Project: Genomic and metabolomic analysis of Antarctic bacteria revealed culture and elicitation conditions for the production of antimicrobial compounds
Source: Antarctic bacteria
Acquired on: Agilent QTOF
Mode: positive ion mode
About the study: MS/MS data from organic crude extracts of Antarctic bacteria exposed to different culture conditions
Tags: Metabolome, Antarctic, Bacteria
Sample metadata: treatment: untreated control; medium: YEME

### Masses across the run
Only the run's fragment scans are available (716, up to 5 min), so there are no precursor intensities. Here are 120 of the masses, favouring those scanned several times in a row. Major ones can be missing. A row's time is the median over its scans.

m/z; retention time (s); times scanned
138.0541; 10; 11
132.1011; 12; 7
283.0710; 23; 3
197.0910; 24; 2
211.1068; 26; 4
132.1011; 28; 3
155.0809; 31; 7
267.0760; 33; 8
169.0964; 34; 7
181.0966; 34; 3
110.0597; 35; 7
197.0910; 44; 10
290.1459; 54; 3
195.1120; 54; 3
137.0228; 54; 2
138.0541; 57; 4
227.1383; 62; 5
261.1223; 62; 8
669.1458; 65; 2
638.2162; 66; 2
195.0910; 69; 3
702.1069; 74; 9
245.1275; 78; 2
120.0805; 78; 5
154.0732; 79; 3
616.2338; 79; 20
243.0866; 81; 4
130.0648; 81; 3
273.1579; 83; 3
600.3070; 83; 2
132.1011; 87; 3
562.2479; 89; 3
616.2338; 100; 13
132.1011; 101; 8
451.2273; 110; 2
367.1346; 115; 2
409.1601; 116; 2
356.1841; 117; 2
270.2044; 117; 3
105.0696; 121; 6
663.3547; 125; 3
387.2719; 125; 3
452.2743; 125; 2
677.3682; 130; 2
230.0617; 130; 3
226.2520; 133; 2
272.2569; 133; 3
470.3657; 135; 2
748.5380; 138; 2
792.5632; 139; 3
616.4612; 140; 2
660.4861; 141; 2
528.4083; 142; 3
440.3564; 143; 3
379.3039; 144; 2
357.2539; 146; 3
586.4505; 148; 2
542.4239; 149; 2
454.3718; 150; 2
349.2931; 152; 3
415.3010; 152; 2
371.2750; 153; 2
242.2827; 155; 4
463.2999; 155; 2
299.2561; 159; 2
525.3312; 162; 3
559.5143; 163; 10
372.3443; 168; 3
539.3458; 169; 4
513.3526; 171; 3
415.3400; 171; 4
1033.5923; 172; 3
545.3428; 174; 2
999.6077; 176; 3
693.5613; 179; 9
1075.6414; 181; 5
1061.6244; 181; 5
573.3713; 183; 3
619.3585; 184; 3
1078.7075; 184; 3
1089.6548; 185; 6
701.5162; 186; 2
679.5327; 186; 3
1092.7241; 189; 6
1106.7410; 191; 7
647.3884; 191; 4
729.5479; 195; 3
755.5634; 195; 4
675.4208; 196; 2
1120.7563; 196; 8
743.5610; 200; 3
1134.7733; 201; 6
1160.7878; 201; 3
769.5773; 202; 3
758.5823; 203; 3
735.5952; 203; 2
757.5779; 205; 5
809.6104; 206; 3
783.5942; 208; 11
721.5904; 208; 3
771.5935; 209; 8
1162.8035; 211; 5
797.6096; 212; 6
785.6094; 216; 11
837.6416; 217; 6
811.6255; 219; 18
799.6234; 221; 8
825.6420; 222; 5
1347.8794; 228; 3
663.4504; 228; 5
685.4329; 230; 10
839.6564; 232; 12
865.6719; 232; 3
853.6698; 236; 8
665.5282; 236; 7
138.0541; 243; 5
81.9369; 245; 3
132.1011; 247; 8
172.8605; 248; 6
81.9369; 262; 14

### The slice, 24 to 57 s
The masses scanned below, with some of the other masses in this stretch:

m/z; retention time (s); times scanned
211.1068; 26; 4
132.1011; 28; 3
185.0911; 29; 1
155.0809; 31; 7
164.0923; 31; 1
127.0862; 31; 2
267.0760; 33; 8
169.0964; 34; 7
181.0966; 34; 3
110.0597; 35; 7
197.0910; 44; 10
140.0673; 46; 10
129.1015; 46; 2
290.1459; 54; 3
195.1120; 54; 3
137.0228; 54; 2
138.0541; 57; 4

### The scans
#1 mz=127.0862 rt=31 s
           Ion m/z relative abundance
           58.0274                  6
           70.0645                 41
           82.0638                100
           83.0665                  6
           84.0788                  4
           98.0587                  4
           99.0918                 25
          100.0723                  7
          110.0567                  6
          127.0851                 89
Composition C6H11N2O+; not identified further.
Possible structures for C6H10N2O [M+H]+ (probability):
1,3,5,6,7,7a-hexahydropyrrolo[1,2-a]imidazol-2-one, O=C1CN2CCCC2N1: 0.07
2,3,5,6,7,7a-hexahydropyrrolo[1,2-c]imidazol-1-one, O=C1NCN2CCCC12: 0.03
not listed: 0.90
Annotated peaks:
m/z 127.0851 C6H11N2O+ (precursor)
m/z 99.0918 C5H11N2+ (loss of CO)
m/z 98.0587 C5H8NO+ (loss of CH3N)
m/z 82.0638 C5H8N+ (loss of CH3NO)
m/z 70.0645 C4H8N+ (loss of C2H3NO)
m/z 58.0274 C2H4NO+ (loss of C4H7N)

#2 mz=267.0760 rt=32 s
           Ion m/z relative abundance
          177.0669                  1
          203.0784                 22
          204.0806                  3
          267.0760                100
Ion formula probably C10H16N2NaO3S+. This scan alone may not settle the call.
Possible structures for C10H16N2O3S [M+Na]+ (probability):
Cyclo(L-Pro-OMet), C[S+]([O-])CCC1NC(=O)C2CCCN2C1=O: 0.26
not listed: 0.74
Annotated peaks:
m/z 267.0760 C10H16N2NaO3S+ (precursor)
m/z 203.0784 C9H12N2NaO2+ (loss of CH4OS)

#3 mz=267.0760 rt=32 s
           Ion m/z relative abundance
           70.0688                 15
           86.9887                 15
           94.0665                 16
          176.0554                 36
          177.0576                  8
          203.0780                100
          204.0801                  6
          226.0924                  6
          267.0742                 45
Ion formula probably C10H16N2NaO3S+.
Possible structures for C10H16N2O3S [M+Na]+ (probability):
Cyclo(L-Pro-OMet), C[S+]([O-])CCC1NC(=O)C2CCCN2C1=O: 0.41
not listed: 0.59
Annotated peaks:
m/z 267.0742 C10H16N2NaO3S+ (precursor)
m/z 203.0780 C9H12N2NaO2+ (loss of CH4OS)

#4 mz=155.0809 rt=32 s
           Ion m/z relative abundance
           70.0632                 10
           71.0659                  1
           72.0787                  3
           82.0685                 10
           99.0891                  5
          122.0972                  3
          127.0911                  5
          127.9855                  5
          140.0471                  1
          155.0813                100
Composition C7H11N2O2+; not identified further. This scan alone may not settle the call.

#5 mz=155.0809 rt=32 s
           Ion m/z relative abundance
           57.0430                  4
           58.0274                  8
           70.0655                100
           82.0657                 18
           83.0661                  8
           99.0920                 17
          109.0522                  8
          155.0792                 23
Ion C7H11N2O2+, likely [M+H]+ of C7H10N2O2; structure open. Class: Carboxylic acids and derivatives. This scan alone may not settle the call.
Possible structures for C7H10N2O2 [M+H]+ (probability):
Cyclo-prolylglycine, O=C1NCC(=O)N2CCCC12: 0.35
3-prop-2-enylpiperazine-2,5-dione, C=CCC1NC(=O)CNC1=O: 0.13
3-propan-2-ylidenepiperazine-2,5-dione, CC(C)=C1NC(=O)CNC1=O: 0.06
6,7,8,8a-tetrahydro-4H-pyrrolo[1,2-a]pyrazine-1,3-dione, O=C1CN2CCCC2C(=O)N1: 0.03
not listed: 0.43
Annotated peaks:
m/z 155.0792 C7H11N2O2+ (precursor)
m/z 99.0920 C5H11N2+ (loss of C2O2)
m/z 82.0657 C5H8N+ (loss of C2H3NO2)
m/z 70.0655 C4H8N+ (loss of C3H3NO2)
m/z 58.0274 C2H4NO+ (loss of C5H7NO)
m/z 57.0430 C2H5N2+ (loss of C5H6O2)

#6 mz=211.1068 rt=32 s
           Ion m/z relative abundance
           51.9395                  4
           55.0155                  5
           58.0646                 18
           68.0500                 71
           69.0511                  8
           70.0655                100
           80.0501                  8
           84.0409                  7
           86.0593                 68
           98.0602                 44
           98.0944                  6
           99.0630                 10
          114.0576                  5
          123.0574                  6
Ion C10H15N2O3+, likely [M+H]+ of C10H14N2O3; structure open. Class: Carboxylic acids and derivatives.
Possible structures for C10H14N2O3 [M+H]+ (probability):
Cyclic-Pro-hyp, O=C1C2CC(O)CN2C(=O)C2CCCN12: 0.47
not listed: 0.53
Annotated peaks:
m/z 98.0602 C5H8NO+ (loss of C5H7NO2)
m/z 86.0593 C4H8NO+ (loss of C6H7NO2)
m/z 80.0501 C5H6N+ (loss of C5H9NO3)
m/z 70.0655 C4H8N+ (loss of C6H7NO3)
m/z 68.0500 C4H6N+ (loss of C6H9NO3)
m/z 58.0646 C3H8N+ (loss of C7H7NO3)

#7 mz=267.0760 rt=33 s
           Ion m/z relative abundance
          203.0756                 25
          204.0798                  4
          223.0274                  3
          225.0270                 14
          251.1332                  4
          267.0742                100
Ion formula probably C10H16N2NaO3S+. This scan alone may not settle the call.

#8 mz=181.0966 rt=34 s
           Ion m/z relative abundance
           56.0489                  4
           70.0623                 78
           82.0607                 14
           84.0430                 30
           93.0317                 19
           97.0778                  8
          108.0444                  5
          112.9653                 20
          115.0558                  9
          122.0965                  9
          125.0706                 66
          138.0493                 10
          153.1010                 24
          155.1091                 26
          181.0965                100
Composition C9H13N2O2+; not identified further. This scan alone may not settle the call.

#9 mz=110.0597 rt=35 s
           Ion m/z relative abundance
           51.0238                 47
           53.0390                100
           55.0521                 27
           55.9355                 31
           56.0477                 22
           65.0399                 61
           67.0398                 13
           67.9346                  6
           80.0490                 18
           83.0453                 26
Ion C6H8NO+, likely [M+H]+ of C6H7NO; structure open.
Possible structures for C6H7NO [M+H]+ (probability):
1-(furan-2-yl)ethenamine, C=C(N)c1ccco1: 0.12
O-phenylhydroxylamine, NOc1ccccc1: 0.04
not listed: 0.84
Annotated peaks:
m/z 80.0490 C5H6N+ (loss of CH2O)
m/z 65.0399 C5H5+ (loss of CH3NO)
m/z 56.0477 C3H6N+ (loss of C3H2O)
m/z 53.0390 C4H5+ (loss of C2H3NO)
m/z 51.0238 C4H3+ (loss of C2H5NO)

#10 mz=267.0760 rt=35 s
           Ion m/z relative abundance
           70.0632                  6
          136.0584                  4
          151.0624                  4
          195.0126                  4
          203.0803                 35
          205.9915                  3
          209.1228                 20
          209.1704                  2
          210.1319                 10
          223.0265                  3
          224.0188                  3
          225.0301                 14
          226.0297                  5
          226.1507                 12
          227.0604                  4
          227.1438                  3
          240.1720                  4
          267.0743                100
Ion formula probably C10H16N2NaO3S+. This scan alone may not settle the call.

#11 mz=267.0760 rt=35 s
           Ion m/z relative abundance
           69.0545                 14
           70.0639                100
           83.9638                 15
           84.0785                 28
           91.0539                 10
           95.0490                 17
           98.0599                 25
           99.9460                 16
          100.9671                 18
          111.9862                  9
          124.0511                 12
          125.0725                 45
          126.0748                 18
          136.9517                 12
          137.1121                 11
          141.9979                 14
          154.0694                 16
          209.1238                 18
Ion formula probably C10H16N2NaO3S+. This scan alone may not settle the call.
Possible structures for C10H16N2O3S [M+Na]+ (probability):
Cyclo(L-Pro-OMet), C[S+]([O-])CCC1NC(=O)C2CCCN2C1=O: 0.26
not listed: 0.74
Annotated peaks:
m/z 154.0694 C8H12NS+ (loss of C2H4NNaO3)
m/z 111.9862 C4H2NOS+ (loss of C6H14NNaO2)
m/z 100.9671 CH2NaO2S+ (loss of C9H14N2O)
m/z 98.0599 C5H8NO+ (loss of C5H8NNaO2S)
m/z 95.0490 C6H7O+ (loss of C4H9N2NaO2S)
m/z 91.0539 C7H7+ (loss of C3H9N2NaO3S)
m/z 70.0639 C4H8N+ (loss of C6H8NNaO3S)

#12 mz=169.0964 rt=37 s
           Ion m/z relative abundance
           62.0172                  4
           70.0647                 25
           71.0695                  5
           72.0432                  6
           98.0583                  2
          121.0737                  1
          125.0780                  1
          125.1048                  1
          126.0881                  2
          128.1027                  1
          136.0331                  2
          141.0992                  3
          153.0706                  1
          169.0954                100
Ion C8H13N2O2+, likely [M+H]+ of C8H12N2O2; structure open. This scan alone may not settle the call.
Possible structures for C8H12N2O2 [M+H]+ (probability):
Cyclo(-Ala-Pro), CC1N=C(O)C2CCCN2C1=O: 0.31
CN1CC(=O)N2CCCC2C1=O: 0.05
not listed: 0.64
Annotated peaks:
m/z 169.0954 C8H13N2O2+ (precursor)
m/z 98.0583 C5H8NO+ (loss of C3H5NO)
m/z 72.0432 C3H6NO+ (loss of C5H7NO)
m/z 70.0647 C4H8N+ (loss of C4H5NO2)

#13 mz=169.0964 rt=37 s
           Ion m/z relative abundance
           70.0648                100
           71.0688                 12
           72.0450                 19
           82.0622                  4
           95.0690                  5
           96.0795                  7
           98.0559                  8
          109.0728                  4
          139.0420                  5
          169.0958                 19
Ion C8H13N2O2+, likely [M+H]+ of C8H12N2O2; structure open. This scan alone may not settle the call.
Possible structures for C8H12N2O2 [M+H]+ (probability):
Cyclo(-Ala-Pro), CC1N=C(O)C2CCCN2C1=O: 0.27
CC1C(=O)NC(=O)C2CCCN12: 0.03
not listed: 0.70
Annotated peaks:
m/z 169.0958 C8H13N2O2+ (precursor)
m/z 96.0795 C6H10N+ (loss of C2H3NO2)
m/z 72.0450 C3H6NO+ (loss of C5H7NO)
m/z 70.0648 C4H8N+ (loss of C4H5NO2)

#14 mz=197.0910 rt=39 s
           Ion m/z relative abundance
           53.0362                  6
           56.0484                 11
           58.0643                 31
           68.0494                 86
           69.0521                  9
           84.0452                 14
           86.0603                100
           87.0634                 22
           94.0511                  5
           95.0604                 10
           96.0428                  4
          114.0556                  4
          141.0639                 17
Ion C9H13N2O3+, likely [M+H]+ of C9H12N2O3; structure open.
Possible structures for C9H12N2O3 [M+H]+ (probability):
C=CCN1C(=O)N2CCCC2(O)C1=O: 0.04
C=CCN1C(=O)C2CC(O)CN2C1=O (in silico): 0.03
C=CC1NC(=O)C2CC(O)CN2C1=O (in silico): 0.03
O=C1C2CC(O)CN2C(=O)N1C1CC1 (in silico): 0.03
not listed: 0.87
Annotated peaks:
m/z 141.0639 C6H9N2O2+ (loss of C3H4O)
m/z 114.0556 C5H8NO2+ (loss of C4H5NO)
m/z 96.0428 C5H6NO+ (loss of C4H7NO2)
m/z 95.0604 C5H7N2+ (loss of C4H6O3)
m/z 94.0511 C2H8NO3+ (loss of C7H5N)
m/z 86.0603 C4H8NO+ (loss of C5H5NO2)
m/z 84.0452 C4H6NO+ (loss of C5H7NO2)
m/z 68.0494 C4H6N+ (loss of C5H7NO3)
m/z 58.0643 C3H8N+ (loss of C6H5NO3)
m/z 56.0484 C3H6N+ (loss of C6H7NO3)

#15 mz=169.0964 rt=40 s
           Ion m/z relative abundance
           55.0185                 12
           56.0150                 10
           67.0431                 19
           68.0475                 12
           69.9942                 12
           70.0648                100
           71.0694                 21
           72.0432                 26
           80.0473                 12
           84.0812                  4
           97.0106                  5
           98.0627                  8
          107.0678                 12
Tentatively Cyclo(-Ala-Pro), CC1N=C(O)C2CCCN2C1=O (C8H12N2O2, [M+H]+). This scan alone may not settle the call.
Possible structures for C8H12N2O2 [M+H]+ (probability):
Cyclo(-Ala-Pro), CC1N=C(O)C2CCCN2C1=O: 0.68
not listed: 0.32
Annotated peaks:
m/z 84.0812 C5H10N+ (loss of C3H3NO2)
m/z 72.0432 C3H6NO+ (loss of C5H7NO)
m/z 70.0648 C4H8N+ (loss of C4H5NO2)
m/z 55.0185 C3H3O+ (loss of C5H10N2O)

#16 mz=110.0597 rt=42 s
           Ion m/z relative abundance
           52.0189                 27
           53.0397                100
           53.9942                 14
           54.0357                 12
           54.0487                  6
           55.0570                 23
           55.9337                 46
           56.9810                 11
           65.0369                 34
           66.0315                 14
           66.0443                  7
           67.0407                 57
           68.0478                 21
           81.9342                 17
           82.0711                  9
Ion C6H8NO+, likely [M+H]+ of C6H7NO; structure open.
Annotated peaks:
m/z 68.0478 C4H6N+ (loss of C2H2O)
m/z 65.0369 C5H5+ (loss of CH3NO)
m/z 53.0397 C4H5+ (loss of C2H3NO)
m/z 52.0189 C3H2N+ (loss of C3H6O)

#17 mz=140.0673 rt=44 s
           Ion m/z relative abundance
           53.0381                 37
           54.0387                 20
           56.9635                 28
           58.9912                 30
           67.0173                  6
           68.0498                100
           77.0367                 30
Ion C5H11NNaO2+, likely [M+Na]+ of C5H11NO2; structure open. This ion alone may not settle the call.
Annotated peaks:
m/z 68.0498 C4H6N+
m/z 67.0173 C4H3O+
m/z 53.0381 C4H5+

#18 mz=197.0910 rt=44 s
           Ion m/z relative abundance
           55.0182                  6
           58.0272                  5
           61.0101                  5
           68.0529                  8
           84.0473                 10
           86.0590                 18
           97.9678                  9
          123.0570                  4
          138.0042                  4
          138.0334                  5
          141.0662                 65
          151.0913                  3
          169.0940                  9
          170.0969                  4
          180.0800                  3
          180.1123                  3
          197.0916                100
Ion C9H13N2O3+, likely [M+H]+ of C9H12N2O3; structure open. This scan alone may not settle the call.
Annotated peaks:
m/z 197.0916 C9H13N2O3+ (precursor)
m/z 141.0662 C6H9N2O2+ (loss of C3H4O)
m/z 86.0590 C4H8NO+ (loss of C5H5NO2)
m/z 58.0272 C2H4NO+ (loss of C7H9NO2)
m/z 55.0182 C3H3O+ (loss of C6H10N2O2)

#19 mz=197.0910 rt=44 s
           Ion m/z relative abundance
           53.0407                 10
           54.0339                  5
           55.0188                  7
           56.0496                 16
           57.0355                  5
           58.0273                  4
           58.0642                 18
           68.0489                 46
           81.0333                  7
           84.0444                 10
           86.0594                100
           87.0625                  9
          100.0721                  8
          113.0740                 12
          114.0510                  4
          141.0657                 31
Ion C9H13N2O3+, likely [M+H]+ of C9H12N2O3; structure open.
Possible structures for C9H12N2O3 [M+H]+ (probability):
C=CCN1C(=O)N2CCCC2(O)C1=O: 0.04
C=CCN1C(=O)C2CC(O)CN2C1=O (in silico): 0.03
C=CC1NC(=O)C2CC(O)CN2C1=O (in silico): 0.03
O=C1C2CC(O)CN2C(=O)N1C1CC1 (in silico): 0.03
not listed: 0.87
Annotated peaks:
m/z 141.0657 C6H9N2O2+ (loss of C3H4O)
m/z 86.0594 C4H8NO+ (loss of C5H5NO2)
m/z 84.0444 C4H6NO+ (loss of C5H7NO2)
m/z 81.0333 C5H5O+ (loss of C4H8N2O2)
m/z 68.0489 C4H6N+ (loss of C5H7NO3)
m/z 58.0642 C3H8N+ (loss of C6H5NO3)
m/z 58.0273 C2H4NO+ (loss of C7H9NO2)
m/z 56.0496 C3H6N+ (loss of C6H7NO3)
m/z 55.0188 C3H3O+ (loss of C6H10N2O2)
m/z 54.0339 C3H4N+ (loss of C6H9NO3)

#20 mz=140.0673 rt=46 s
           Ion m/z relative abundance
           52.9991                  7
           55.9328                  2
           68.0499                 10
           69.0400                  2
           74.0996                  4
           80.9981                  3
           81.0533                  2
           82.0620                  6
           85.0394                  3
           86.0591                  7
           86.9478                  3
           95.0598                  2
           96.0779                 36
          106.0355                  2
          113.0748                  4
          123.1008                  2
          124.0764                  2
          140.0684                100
Ion C5H11NNaO2+, likely [M+Na]+ of C5H11NO2; structure open. This scan alone may not settle the call.
Annotated peaks:
m/z 140.0684 C5H11NNaO2+ (precursor)
m/z 96.0779 C4H11NNa+ (loss of CO2)
m/z 86.0591 C4H8NO+ (loss of CH3NaO)
m/z 82.0620 C3H9NNa+ (loss of C2H2O2)
m/z 68.0499 C4H6N+
m/z 52.9991 CH2NaO+ (loss of C4H9NO)

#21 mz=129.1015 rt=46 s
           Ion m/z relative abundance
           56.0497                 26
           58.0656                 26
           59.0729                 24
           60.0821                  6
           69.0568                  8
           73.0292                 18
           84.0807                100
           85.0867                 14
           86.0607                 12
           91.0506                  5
Composition C6H13N2O+; not identified further. Class: Carboxylic acids and derivatives.
Possible structures for C6H12N2O [M+H]+ (probability):
NC1CCCCNC1=O: 0.37
Piperidine-2-carboxamide, NC(=O)C1CCCCN1: 0.03
not listed: 0.60
Annotated peaks:
m/z 86.0607 C4H8NO+ (loss of C2H5N)
m/z 84.0807 C5H10N+ (loss of CH3NO)
m/z 60.0821 C3H10N+ (loss of C3H3NO)
m/z 58.0656 C3H8N+ (loss of C3H5NO)
m/z 56.0497 C3H6N+ (loss of C3H7NO)

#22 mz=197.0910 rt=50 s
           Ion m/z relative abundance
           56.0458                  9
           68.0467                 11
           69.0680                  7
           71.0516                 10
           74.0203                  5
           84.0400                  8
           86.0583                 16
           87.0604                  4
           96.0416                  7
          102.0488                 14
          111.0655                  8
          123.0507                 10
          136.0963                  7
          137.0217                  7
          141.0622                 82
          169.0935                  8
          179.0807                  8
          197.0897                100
Composition C9H13N2O3+; not identified further. This scan alone may not settle the call.

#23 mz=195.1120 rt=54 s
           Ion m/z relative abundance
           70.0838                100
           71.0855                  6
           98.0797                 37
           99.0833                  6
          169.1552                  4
Ion formula probably C10H15N2O2+. This scan alone may not settle the call. Some main peaks are unassigned, so the spectrum may be mixed.

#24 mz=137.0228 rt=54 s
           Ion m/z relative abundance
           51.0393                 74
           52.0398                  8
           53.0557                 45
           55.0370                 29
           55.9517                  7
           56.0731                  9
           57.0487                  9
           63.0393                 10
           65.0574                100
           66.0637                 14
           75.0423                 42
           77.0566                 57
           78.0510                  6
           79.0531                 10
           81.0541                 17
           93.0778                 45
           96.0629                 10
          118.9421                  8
Ion formula probably C7H5O3+. This scan alone may not settle the call. Some main peaks are unassigned, so the spectrum may be mixed.

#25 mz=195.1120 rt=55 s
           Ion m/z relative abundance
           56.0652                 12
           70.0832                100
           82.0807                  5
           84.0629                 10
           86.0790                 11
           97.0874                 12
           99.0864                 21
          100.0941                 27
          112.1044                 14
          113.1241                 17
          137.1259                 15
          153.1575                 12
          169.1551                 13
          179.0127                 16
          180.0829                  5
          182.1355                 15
Ion formula probably C10H15N2O2+. This scan alone may not settle the call.

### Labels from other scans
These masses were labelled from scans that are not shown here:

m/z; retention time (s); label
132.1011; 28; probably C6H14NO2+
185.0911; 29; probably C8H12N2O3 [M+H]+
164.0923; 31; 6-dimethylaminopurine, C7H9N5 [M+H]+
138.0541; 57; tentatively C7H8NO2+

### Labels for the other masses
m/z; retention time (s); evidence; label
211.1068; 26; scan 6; probably C10H14N2O3 [M+H]+
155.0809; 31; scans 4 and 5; probably C7H10N2O2 [M+H]+
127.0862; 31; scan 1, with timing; probably [M+NH4]+ of the molecule that gives 110.0597 (C6H7NO)
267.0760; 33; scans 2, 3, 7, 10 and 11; tentatively C10H16N2NaO3S+
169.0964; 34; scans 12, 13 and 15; tentatively Cyclo(-Ala-Pro), C8H12N2O2 [M+H]+
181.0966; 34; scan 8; probably C9H13N2O2+
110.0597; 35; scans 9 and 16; probably C6H7NO [M+H]+
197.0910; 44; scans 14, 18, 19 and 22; probably C9H12N2O3 [M+H]+
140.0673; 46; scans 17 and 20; probably C5H11NO2 [M+Na]+
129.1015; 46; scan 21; C6H13N2O+
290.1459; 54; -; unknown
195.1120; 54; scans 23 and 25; tentatively C10H15N2O2+ (the spectrum may be mixed)
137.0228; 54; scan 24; tentatively C7H5O3+ (the spectrum may be mixed)

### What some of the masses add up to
- At 35 s, 2 masses probably come from one molecule, C6H7NO: 110.0597 [M+H]+ and 127.0862 [M+NH4]+.